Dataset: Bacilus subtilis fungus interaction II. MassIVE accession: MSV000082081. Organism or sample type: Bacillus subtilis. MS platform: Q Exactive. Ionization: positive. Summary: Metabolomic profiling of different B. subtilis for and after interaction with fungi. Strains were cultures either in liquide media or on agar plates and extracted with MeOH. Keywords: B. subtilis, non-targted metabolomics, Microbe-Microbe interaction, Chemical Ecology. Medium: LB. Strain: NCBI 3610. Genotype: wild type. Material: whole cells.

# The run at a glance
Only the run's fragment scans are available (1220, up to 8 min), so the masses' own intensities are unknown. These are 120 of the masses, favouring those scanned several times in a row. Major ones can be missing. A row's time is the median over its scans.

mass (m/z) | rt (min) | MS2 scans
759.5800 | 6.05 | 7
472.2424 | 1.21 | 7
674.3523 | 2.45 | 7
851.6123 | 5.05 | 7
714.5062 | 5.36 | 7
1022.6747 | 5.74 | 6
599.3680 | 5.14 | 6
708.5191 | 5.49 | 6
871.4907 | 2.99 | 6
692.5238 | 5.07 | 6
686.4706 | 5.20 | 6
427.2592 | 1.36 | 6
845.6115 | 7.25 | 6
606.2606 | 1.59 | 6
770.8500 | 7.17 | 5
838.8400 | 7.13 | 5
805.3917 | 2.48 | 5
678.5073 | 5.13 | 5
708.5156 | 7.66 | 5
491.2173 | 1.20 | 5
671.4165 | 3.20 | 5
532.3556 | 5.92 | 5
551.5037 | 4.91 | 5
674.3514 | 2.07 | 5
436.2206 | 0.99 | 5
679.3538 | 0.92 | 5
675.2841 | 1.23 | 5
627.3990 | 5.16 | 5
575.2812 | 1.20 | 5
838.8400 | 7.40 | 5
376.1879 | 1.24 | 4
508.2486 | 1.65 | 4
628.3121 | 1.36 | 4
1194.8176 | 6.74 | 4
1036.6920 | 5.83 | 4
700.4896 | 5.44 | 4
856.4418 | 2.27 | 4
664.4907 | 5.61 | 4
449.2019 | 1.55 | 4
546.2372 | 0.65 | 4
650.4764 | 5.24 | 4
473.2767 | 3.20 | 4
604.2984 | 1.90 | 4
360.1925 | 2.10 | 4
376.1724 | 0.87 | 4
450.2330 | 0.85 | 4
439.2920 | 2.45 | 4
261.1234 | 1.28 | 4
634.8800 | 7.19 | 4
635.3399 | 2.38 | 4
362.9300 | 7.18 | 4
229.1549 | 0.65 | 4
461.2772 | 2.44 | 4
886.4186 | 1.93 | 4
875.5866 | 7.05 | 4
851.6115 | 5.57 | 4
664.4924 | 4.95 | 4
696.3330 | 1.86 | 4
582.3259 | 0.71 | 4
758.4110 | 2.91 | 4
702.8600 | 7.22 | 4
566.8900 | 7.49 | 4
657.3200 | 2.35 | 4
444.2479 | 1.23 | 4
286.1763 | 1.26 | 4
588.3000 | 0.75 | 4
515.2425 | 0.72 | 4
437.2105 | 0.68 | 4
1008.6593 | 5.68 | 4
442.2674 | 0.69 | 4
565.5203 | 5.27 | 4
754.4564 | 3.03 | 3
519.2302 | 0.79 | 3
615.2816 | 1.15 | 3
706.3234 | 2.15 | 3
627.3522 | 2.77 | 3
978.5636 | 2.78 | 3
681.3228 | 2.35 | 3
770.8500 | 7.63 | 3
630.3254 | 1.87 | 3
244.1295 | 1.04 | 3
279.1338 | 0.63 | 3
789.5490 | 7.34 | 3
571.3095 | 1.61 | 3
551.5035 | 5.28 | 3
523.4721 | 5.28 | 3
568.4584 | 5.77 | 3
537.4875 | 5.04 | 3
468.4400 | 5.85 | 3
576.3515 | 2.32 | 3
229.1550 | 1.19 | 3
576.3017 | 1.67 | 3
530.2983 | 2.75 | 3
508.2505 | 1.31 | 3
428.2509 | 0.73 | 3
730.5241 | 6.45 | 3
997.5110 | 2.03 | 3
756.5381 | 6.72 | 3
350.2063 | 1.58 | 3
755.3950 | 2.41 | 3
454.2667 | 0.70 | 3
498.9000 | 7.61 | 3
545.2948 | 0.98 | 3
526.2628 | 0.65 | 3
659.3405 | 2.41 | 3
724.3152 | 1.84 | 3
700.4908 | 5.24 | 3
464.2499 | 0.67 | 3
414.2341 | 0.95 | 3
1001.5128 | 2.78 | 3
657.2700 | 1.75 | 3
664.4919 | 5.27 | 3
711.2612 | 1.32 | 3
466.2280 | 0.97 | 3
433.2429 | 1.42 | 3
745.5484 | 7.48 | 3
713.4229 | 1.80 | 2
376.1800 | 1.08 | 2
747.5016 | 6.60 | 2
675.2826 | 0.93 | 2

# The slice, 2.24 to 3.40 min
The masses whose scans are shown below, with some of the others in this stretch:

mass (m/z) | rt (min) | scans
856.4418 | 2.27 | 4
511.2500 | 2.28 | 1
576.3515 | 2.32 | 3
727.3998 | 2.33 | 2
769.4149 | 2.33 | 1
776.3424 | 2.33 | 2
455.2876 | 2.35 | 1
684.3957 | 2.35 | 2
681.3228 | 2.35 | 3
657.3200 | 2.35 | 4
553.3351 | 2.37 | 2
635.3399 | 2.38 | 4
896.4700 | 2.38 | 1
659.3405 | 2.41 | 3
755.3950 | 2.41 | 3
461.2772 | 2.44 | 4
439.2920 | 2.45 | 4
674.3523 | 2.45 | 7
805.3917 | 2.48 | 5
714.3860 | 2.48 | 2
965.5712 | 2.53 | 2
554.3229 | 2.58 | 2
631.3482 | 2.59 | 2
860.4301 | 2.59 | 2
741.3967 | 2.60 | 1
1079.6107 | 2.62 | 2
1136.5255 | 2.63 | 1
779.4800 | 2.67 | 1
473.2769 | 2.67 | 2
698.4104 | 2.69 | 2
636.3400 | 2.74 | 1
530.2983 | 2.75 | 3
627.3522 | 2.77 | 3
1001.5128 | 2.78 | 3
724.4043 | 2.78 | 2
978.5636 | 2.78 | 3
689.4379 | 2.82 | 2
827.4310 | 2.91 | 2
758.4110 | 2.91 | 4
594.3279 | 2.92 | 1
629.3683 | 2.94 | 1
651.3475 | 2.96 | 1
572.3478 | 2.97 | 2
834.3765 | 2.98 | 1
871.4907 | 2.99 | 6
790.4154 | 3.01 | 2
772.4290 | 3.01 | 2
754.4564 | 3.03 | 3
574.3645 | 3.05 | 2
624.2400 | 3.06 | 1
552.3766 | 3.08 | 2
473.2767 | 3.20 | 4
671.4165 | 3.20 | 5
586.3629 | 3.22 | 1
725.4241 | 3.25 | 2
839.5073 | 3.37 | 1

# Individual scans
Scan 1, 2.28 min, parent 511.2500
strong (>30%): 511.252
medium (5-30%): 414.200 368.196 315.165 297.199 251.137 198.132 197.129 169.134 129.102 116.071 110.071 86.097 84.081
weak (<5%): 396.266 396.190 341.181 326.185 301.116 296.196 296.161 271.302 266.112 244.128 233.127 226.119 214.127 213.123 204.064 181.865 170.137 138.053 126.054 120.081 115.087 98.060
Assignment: C25H36N4NaO6+; most likely C25H36N4O6 as [M+Na]+. No structure assigned. Another ion of the same compound would help confirm this.
Peaks:
511.252: C25H36N4NaO6+ (precursor)
233.127: C11H18N2NaO2+
213.123: C10H17N2O3+
204.064: C9H11NNaO3+
197.129: C10H17N2O2+
169.134: C9H17N2O+
138.053: C5H9NNaO2+
129.102: C6H13N2O+
120.081: C8H10N+
116.071: C5H10NO2+
115.087: C5H11N2O+
110.071: C5H8N3+
98.060: C5H8NO+
86.097: C5H12N+
84.081: C5H10N+

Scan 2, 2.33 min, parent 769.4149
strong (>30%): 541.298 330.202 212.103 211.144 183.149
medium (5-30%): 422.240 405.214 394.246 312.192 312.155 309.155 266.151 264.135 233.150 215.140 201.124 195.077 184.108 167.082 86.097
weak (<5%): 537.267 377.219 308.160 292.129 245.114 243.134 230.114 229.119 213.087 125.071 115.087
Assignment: C34H57N8O12+; most likely C34H56N8O12 as [M+H]+. No structure assigned. A better scan would help confirm this.
Peaks:
266.151: C13H20N3O3+
264.135: C13H18N3O3+
215.140: C10H19N2O3+
212.103: C9H14N3O3+
211.144: C11H19N2O2+
201.124: C9H17N2O3+
195.077: C9H11N2O3+
184.108: C8H14N3O2+
183.149: C10H19N2O+
167.082: C8H11N2O2+
86.097: C5H12N+

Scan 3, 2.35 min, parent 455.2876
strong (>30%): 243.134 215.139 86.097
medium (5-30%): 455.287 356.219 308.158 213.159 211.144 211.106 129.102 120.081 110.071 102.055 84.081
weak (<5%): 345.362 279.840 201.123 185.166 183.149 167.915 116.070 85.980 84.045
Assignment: C22H39N4O6+; most likely C22H38N4O6 as [M+H]+. No structure assigned. Class: Carboxylic acids and derivatives.
Possible structures for C22H38N4O6 [M+H]+ (probability):
CCC(C)C1NC(=O)C(CCC(=O)O)NC(=O)C(C(C)CC)NC(=O)C(C(C)C)NC1=O (in silico): 0.05
CCC(C)C1NC(=O)C(CCC(=O)O)NC(=O)C(C(C)C)NC(=O)C(C(C)CC)NC1=O (in silico): 0.03
CCC(C)C1NC(=O)C(CCC(=O)O)NC(=O)C(CC(C)C)NC(=O)C(C(C)C)NC1=O (in silico): 0.03
something else: 0.89
Peaks:
455.287: C22H39N4O6+ (precursor)
356.219: C17H30N3O5+
243.134: C11H19N2O4+
215.139: C10H19N2O3+
213.159: C11H21N2O2+
211.144: C11H19N2O2+
211.106: C10H15N2O3+
129.102: C6H13N2O+
120.081: C8H10N+
116.070: C5H10NO2+
110.071: C5H8N3+
102.055: C4H8NO2+
86.097: C5H12N+
84.081: C5H10N+

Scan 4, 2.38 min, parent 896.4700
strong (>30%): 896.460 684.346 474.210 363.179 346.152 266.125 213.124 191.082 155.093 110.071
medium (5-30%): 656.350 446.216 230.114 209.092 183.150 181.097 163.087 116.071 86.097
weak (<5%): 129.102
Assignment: Small ions: 116.071 C5H10NO2+, 86.097 C5H12N+.

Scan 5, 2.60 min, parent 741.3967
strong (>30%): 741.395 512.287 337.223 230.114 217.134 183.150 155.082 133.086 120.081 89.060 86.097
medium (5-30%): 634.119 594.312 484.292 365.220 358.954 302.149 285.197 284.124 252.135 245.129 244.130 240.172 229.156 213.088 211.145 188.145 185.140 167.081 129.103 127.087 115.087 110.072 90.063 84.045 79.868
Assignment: Tentative composition C36H53N8O9+.
Possible structures for C36H52N8O9 [M+H]+ (probability):
CCC(C)C(NC(=O)C1CCCN1C(=O)CNC(=O)C1CCCN1C(=O)C(N)Cc1ccccc1)C(=O)N1CCCC1C(=O)NC(CC(N)=O)C(=O)O: 0.30
something else: 0.70
Peaks:
741.395: C36H53N8O9+ (precursor)
285.197: C18H25N2O+
284.124: C12H18N3O5+
252.135: C12H18N3O3+
245.129: C14H17N2O2+
240.172: C12H22N3O2+
229.156: C11H21N2O3+
217.134: C13H17N2O+
211.145: C11H19N2O2+
188.145: C13H18N+
185.140: C8H17N4O+
183.150: C10H19N2O+
167.081: C8H11N2O2+
155.082: C7H11N2O2+
129.103: C6H13N2O+
127.087: C6H11N2O+
120.081: C8H10N+
115.087: C5H11N2O+
110.072: C5H8N3+
86.097: C5H12N+
84.045: C4H6NO+

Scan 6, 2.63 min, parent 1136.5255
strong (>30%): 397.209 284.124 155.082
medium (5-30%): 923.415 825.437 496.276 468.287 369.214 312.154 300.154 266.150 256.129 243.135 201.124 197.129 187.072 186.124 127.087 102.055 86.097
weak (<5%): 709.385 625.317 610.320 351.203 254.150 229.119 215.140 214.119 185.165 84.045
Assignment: Small ions: 102.055 C4H8NO2+, 86.097 C5H12N+.

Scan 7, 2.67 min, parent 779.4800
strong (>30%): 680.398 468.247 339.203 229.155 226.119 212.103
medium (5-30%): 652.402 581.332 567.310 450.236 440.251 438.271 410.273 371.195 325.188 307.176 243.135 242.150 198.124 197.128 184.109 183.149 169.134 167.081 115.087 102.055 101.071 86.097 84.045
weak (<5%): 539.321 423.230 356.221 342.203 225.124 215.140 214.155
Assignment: Small ions: 115.087 C5H11N2O+, 102.055 C4H8NO2+, 101.071 C4H9N2O+, 86.097 C5H12N+, 84.045 C4H6NO+.

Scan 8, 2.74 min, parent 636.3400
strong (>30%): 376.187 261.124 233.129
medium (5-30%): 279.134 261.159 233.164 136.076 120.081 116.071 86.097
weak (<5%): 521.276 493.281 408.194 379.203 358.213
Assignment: C34H46N5O7+; most likely C34H45N5O7 as [M+H]+. No structure assigned. A better scan would help confirm this.
Possible structures for C34H45N5O7 [M+H]+ (probability):
CC(C)CC(NC(=O)C(N)Cc1ccccc1)C(=O)N1CCCC1C(=O)NC(Cc1ccc(O)cc1)C(=O)N1CCCC1C(=O)O (in silico): 0.05
CCC(C)C(NC(=O)C(N)Cc1ccccc1)C(=O)N1CCCC1C(=O)NC(Cc1ccc(O)cc1)C(=O)N1CCCC1C(=O)O (in silico): 0.05
something else: 0.90
Peaks:
376.187: C19H26N3O5+
358.213: C20H28N3O3+
279.134: C14H19N2O4+
261.159: C15H21N2O2+
261.124: C14H17N2O3+
233.129: C13H17N2O2+
136.076: C8H10NO+
120.081: C8H10N+
116.071: C5H10NO2+
86.097: C5H12N+

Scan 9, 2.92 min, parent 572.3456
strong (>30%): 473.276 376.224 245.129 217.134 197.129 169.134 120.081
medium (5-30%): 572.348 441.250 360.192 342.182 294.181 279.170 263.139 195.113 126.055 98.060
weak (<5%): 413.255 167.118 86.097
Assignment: [M+H]+ of C30H45N5O6; a weak lead is CC(C)CC(NC(=O)C(Cc1ccccc1)NC(=O)C1CCCN1C(=O)C1CCCN1C(=O)C(N)C(C)C)C(=O)O or something close to it. Class: Polypeptides.
Peaks:
572.348: C30H46N5O6+ (precursor)
473.276: C25H37N4O5+
441.250: C24H33N4O4+
413.255: C23H33N4O3+
376.224: C20H30N3O4+
360.192: C19H26N3O4+
342.182: C19H24N3O3+
294.181: C15H24N3O3+
279.170: C15H23N2O3+
263.139: C14H19N2O3+
245.129: C14H17N2O2+
217.134: C13H17N2O+
197.129: C10H17N2O2+
195.113: C10H15N2O2+
169.134: C9H17N2O+
126.055: C6H8NO2+
120.081: C8H10N+
98.060: C5H8NO+

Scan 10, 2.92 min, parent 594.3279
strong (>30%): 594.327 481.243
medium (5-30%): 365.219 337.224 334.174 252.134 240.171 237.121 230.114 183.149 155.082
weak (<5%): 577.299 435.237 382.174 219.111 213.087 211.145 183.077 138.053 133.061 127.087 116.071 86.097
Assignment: Elutes with scan 9, and together they fit one molecule, C30H45N5O6, as [M+H]+ there and [M+Na]+ here. From this scan alone: [M+H]+ of C27H43N7O8; a weak lead is CCC(C)C(NC(=O)C1CCCN1C(=O)CNC(=O)C1CCCN1)C(=O)N1CCCC1C(=O)NC(CC(N)=O)C(=O)O or something close to it.
Peaks:
594.327: C27H44N7O8+ (precursor)
577.299: C27H41N6O8+
252.134: C12H18N3O3+
240.171: C12H22N3O2+
211.145: C11H19N2O2+
183.149: C10H19N2O+
155.082: C7H11N2O2+
127.087: C6H11N2O+
86.097: C5H12N+

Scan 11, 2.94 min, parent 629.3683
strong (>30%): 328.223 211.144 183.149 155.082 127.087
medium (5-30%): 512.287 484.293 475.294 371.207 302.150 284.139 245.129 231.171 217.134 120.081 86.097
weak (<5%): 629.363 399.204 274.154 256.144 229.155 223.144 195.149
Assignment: [M+H]+ of C32H48N6O7; a weak lead is CCC(C)C(NC(=O)C1CCCN1C(=O)C(Cc1ccccc1)NC(=O)C1CCCN1C(=O)CN)C(=O)NC(C(=O)O)C(C)C or something close to it. Class: Polypeptides.
Possible structures for C32H48N6O7 [M+H]+ (probability):
CCC(C)C(NC(=O)C1CCCN1C(=O)C(Cc1ccccc1)NC(=O)C1CCCN1C(=O)CN)C(=O)NC(C(=O)O)C(C)C: 0.42
CC(C)CC(NC(=O)C1CCCN1C(=O)C(Cc1ccccc1)NC(=O)C1CCCN1C(=O)CN)C(=O)NC(C(=O)O)C(C)C (in silico): 0.07
something else: 0.51
Peaks:
629.363: C32H49N6O7+ (precursor)
512.287: C27H38N5O5+
399.204: C21H27N4O4+
328.223: C16H30N3O4+
302.150: C16H20N3O3+
284.139: C16H18N3O2+
274.154: C15H20N3O2+
245.129: C14H17N2O2+
231.171: C11H23N2O3+
217.134: C13H17N2O+
211.144: C11H19N2O2+
183.149: C10H19N2O+
155.082: C7H11N2O2+
127.087: C6H11N2O+
120.081: C8H10N+
86.097: C5H12N+

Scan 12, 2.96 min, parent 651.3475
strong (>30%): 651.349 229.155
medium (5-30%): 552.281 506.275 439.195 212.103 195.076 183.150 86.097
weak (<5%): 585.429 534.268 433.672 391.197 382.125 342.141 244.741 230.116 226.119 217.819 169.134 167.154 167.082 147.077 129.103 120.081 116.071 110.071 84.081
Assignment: Comes out with scan 11, and together they fit one molecule, C32H48N6O7, as [M+H]+ there and [M+Na]+ here. [M+Na]+ of C32H48N6O7; a weak lead is CCC(C)C(NC(=O)C1CCCN1C(=O)C(Cc1ccccc1)NC(=O)C1CCCN1C(=O)CN)C(=O)NC(C(=O)O)C(C)C or something close to it. Class: Polypeptides. Another ion of the same compound would help confirm this.
Peaks:
651.349: C32H48N6NaO7+ (precursor)
382.125: C19H21NNaO6+
226.119: C10H16N3O3+
195.076: C9H11N2O3+
183.150: C10H19N2O+
169.134: C9H17N2O+
167.154: C10H19N2+
147.077: C5H11N2O3+
129.103: C6H13N2O+
120.081: C8H10N+
116.071: C5H10NO2+
110.071: C5H8N3+
86.097: C5H12N+
84.081: C5H10N+

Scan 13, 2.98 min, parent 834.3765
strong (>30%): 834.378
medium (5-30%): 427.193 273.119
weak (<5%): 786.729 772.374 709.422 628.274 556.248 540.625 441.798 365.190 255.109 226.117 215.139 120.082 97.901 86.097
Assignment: Small ions: 120.082 C8H10N+, 86.097 C5H12N+.

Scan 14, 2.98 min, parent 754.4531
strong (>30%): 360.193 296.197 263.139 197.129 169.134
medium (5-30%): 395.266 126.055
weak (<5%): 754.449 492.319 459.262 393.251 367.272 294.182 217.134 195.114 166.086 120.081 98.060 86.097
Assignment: Tentative composition C39H60N7O8+.
Possible structures for C39H59N7O8 [M+H]+ (probability):
CC(C)C(NC(=O)C1CCCN1)C(=O)NC(C(=O)NC(C(=O)N1CCCC1C(=O)N1CCCC1C(=O)NC(Cc1ccccc1)C(=O)O)C(C)C)C(C)C (in silico): 0.07
CC(C)C(N)C(=O)N1CCCC1C(=O)NC(C(=O)NC(C(=O)N1CCCC1C(=O)N1CCCC1C(=O)NC(Cc1ccccc1)C(=O)O)C(C)C)C(C)C (in silico): 0.03
something else: 0.90
Peaks:
754.449: C39H60N7O8+ (precursor)
296.197: C15H26N3O3+
263.139: C14H19N2O3+
197.129: C10H17N2O2+
195.114: C10H15N2O2+
169.134: C9H17N2O+
126.055: C6H8NO2+
98.060: C5H8NO+

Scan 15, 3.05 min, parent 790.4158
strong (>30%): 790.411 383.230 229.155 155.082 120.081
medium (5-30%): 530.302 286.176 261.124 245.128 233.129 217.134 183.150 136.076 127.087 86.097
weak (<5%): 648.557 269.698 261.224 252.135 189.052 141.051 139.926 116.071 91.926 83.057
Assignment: [M+H]+ of C41H55N7O9; probably CCC(C)C(NC(=O)C1CCCN1C(=O)CNC(=O)C1CCCN1C(=O)C(Cc1ccccc1)NC(=O)C1CCCN1C(=O)C(N)Cc1ccc(O)cc1)C(=O)O or a near isomer.
Peaks:
790.411: C41H56N7O9+ (precursor)
261.124: C14H17N2O3+
245.128: C14H17N2O2+
233.129: C13H17N2O2+
229.155: C11H21N2O3+
217.134: C13H17N2O+
183.150: C10H19N2O+
155.082: C7H11N2O2+
136.076: C8H10NO+
127.087: C6H11N2O+
120.081: C8H10N+
116.071: C5H10NO2+
86.097: C5H12N+

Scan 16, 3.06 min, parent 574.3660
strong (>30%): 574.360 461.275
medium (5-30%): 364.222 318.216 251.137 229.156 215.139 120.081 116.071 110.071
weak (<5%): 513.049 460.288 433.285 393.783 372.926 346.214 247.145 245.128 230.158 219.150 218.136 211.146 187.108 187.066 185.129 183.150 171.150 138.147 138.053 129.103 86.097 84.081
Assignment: Small ions: 120.081 C8H10N+, 116.071 C5H10NO2+, 86.097 C5H12N+.

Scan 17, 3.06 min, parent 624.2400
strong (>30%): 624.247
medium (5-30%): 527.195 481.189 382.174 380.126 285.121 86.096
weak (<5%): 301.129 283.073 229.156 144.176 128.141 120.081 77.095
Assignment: Small ions: 120.081 C8H10N+, 86.096 C5H12N+.

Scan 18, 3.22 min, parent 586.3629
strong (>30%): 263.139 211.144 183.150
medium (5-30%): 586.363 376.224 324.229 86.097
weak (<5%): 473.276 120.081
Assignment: [M+H]+ of C31H47N5O6; a weak lead is CC(C)CC(N)C(=O)N1CCCC1C(=O)NC(CC(C)C)C(=O)N1CCCC1C(=O)NC(Cc1ccccc1)C(=O)O or something close to it.
Possible structures for C31H47N5O6 [M+H]+ (probability):
CC(C)CC(N)C(=O)N1CCCC1C(=O)NC(CC(C)C)C(=O)N1CCCC1C(=O)NC(Cc1ccccc1)C(=O)O: 0.34
something else: 0.66
Peaks:
586.363: C31H48N5O6+ (precursor)
376.224: C20H30N3O4+
324.229: C17H30N3O3+
263.139: C14H19N2O3+
211.144: C11H19N2O2+
183.150: C10H19N2O+
86.097: C5H12N+

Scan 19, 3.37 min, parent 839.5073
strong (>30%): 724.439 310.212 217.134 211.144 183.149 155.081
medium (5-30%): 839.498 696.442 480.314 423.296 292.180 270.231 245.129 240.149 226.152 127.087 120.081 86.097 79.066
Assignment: Small ions: 120.081 C8H10N+, 86.097 C5H12N+.

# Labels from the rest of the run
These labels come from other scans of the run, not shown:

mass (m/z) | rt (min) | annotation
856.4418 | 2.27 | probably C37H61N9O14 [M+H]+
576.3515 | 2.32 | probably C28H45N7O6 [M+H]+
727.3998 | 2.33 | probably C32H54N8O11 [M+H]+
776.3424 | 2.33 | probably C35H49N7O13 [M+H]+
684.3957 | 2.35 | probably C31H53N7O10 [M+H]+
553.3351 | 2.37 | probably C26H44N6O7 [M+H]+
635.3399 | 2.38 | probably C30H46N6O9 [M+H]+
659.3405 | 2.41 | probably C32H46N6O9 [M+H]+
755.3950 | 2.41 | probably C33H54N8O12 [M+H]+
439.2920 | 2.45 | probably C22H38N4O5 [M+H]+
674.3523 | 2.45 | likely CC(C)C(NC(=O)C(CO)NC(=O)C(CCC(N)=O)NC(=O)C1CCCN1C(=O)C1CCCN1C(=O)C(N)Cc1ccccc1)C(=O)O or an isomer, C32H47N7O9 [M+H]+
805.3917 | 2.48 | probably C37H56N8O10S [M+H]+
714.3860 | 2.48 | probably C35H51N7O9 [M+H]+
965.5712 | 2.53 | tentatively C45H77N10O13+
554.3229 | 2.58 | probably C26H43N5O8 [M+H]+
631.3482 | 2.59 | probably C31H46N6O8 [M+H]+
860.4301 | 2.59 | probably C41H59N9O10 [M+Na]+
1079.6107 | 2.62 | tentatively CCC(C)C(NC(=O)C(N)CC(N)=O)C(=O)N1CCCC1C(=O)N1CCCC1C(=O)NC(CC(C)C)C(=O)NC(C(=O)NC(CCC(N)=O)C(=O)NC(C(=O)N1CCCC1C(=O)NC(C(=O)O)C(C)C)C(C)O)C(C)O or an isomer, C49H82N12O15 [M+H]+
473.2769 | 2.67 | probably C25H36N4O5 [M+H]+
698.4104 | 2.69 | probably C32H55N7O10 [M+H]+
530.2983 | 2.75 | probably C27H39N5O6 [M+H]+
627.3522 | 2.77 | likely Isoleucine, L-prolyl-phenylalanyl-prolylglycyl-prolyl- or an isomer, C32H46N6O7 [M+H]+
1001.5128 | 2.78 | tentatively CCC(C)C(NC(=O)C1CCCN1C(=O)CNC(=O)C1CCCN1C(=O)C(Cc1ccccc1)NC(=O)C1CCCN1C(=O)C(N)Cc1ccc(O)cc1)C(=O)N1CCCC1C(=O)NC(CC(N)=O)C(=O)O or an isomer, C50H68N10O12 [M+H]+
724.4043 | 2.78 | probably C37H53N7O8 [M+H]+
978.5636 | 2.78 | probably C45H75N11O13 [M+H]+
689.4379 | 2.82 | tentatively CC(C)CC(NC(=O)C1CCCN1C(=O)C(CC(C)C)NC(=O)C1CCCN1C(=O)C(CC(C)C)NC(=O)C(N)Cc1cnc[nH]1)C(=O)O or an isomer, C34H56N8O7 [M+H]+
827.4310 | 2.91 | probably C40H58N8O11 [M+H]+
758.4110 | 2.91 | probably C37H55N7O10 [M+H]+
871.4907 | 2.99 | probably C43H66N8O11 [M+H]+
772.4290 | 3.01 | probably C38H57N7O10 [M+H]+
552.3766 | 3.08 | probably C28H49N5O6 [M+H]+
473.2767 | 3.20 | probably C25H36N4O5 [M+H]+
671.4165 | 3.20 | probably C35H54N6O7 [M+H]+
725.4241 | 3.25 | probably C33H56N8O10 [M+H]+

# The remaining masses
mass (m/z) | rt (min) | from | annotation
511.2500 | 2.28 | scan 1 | probably C25H36N4O6 [M+Na]+
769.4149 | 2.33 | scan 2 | probably C34H56N8O12 [M+H]+
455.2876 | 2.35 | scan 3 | probably C22H38N4O6 [M+H]+
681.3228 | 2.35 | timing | probably [M+Na]+ of the molecule that gives 659.3405 (C32H46N6O9)
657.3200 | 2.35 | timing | probably [M+Na]+ of the molecule that gives 635.3399 (C30H46N6O9)
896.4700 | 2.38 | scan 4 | unassigned
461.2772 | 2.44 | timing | probably [M+Na]+ of the molecule that gives 439.2920 (C22H38N4O5)
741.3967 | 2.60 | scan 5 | tentatively C36H53N8O9+
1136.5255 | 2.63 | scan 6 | unassigned
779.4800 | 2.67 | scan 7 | unassigned
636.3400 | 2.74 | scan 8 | probably C34H45N5O7 [M+H]+
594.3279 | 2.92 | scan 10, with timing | tentatively CCC(C)C(NC(=O)C1CCCN1C(=O)CNC(=O)C1CCCN1)C(=O)N1CCCC1C(=O)NC(CC(N)=O)C(=O)O or an isomer, C27H43N7O8 [M+H]+, though it may just be [M+Na]+ of the molecule that gives 572.3478 (C30H45N5O6)
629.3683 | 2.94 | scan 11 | tentatively CCC(C)C(NC(=O)C1CCCN1C(=O)C(Cc1ccccc1)NC(=O)C1CCCN1C(=O)CN)C(=O)NC(C(=O)O)C(C)C or an isomer, C32H48N6O7 [M+H]+
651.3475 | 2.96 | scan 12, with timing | probably [M+Na]+ of the molecule that gives 629.3683 (C32H48N6O7)
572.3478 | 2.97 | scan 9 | tentatively CC(C)CC(NC(=O)C(Cc1ccccc1)NC(=O)C1CCCN1C(=O)C1CCCN1C(=O)C(N)C(C)C)C(=O)O or an isomer, C30H45N5O6 [M+H]+
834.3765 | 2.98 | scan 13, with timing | probably [M+2Na-H]+ of the molecule that gives 790.4154 (C41H55N7O9)
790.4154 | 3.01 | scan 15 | likely CCC(C)C(NC(=O)C1CCCN1C(=O)CNC(=O)C1CCCN1C(=O)C(Cc1ccccc1)NC(=O)C1CCCN1C(=O)C(N)Cc1ccc(O)cc1)C(=O)O or an isomer, C41H55N7O9 [M+H]+
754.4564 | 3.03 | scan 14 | tentatively C39H60N7O8+
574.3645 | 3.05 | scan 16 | unassigned
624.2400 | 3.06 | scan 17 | unassigned
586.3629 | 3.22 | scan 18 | tentatively CC(C)CC(N)C(=O)N1CCCC1C(=O)NC(CC(C)C)C(=O)N1CCCC1C(=O)NC(Cc1ccccc1)C(=O)O or an isomer, C31H47N5O6 [M+H]+
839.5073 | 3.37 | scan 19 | unassigned

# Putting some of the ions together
- At 2.38 min, 2 masses probably come from one molecule, C30H46N6O9: 635.3399 [M+H]+ and 657.3200 [M+Na]+.
- At 2.41 min, 2 masses probably come from one molecule, C32H46N6O9: 659.3405 [M+H]+ and 681.3228 [M+Na]+.
- At 2.45 min, 2 masses probably come from one molecule, C22H38N4O5: 439.2920 [M+H]+ and 461.2772 [M+Na]+.
- At 2.94 min, 2 masses probably come from one molecule, tentatively CCC(C)C(NC(=O)C1CCCN1C(=O)C(Cc1ccccc1)NC(=O)C1CCCN1C(=O)CN)C(=O)NC(C(=O)O)C(C)C or an isomer (C32H48N6O7): 629.3683 [M+H]+ and 651.3475 [M+Na]+.
- At 3.01 min, 2 masses probably come from one molecule, likely CCC(C)C(NC(=O)C1CCCN1C(=O)CNC(=O)C1CCCN1C(=O)C(Cc1ccccc1)NC(=O)C1CCCN1C(=O)C(N)Cc1ccc(O)cc1)C(=O)O or an isomer (C41H55N7O9): 790.4154 [M+H]+ and 834.3765 [M+2Na-H]+.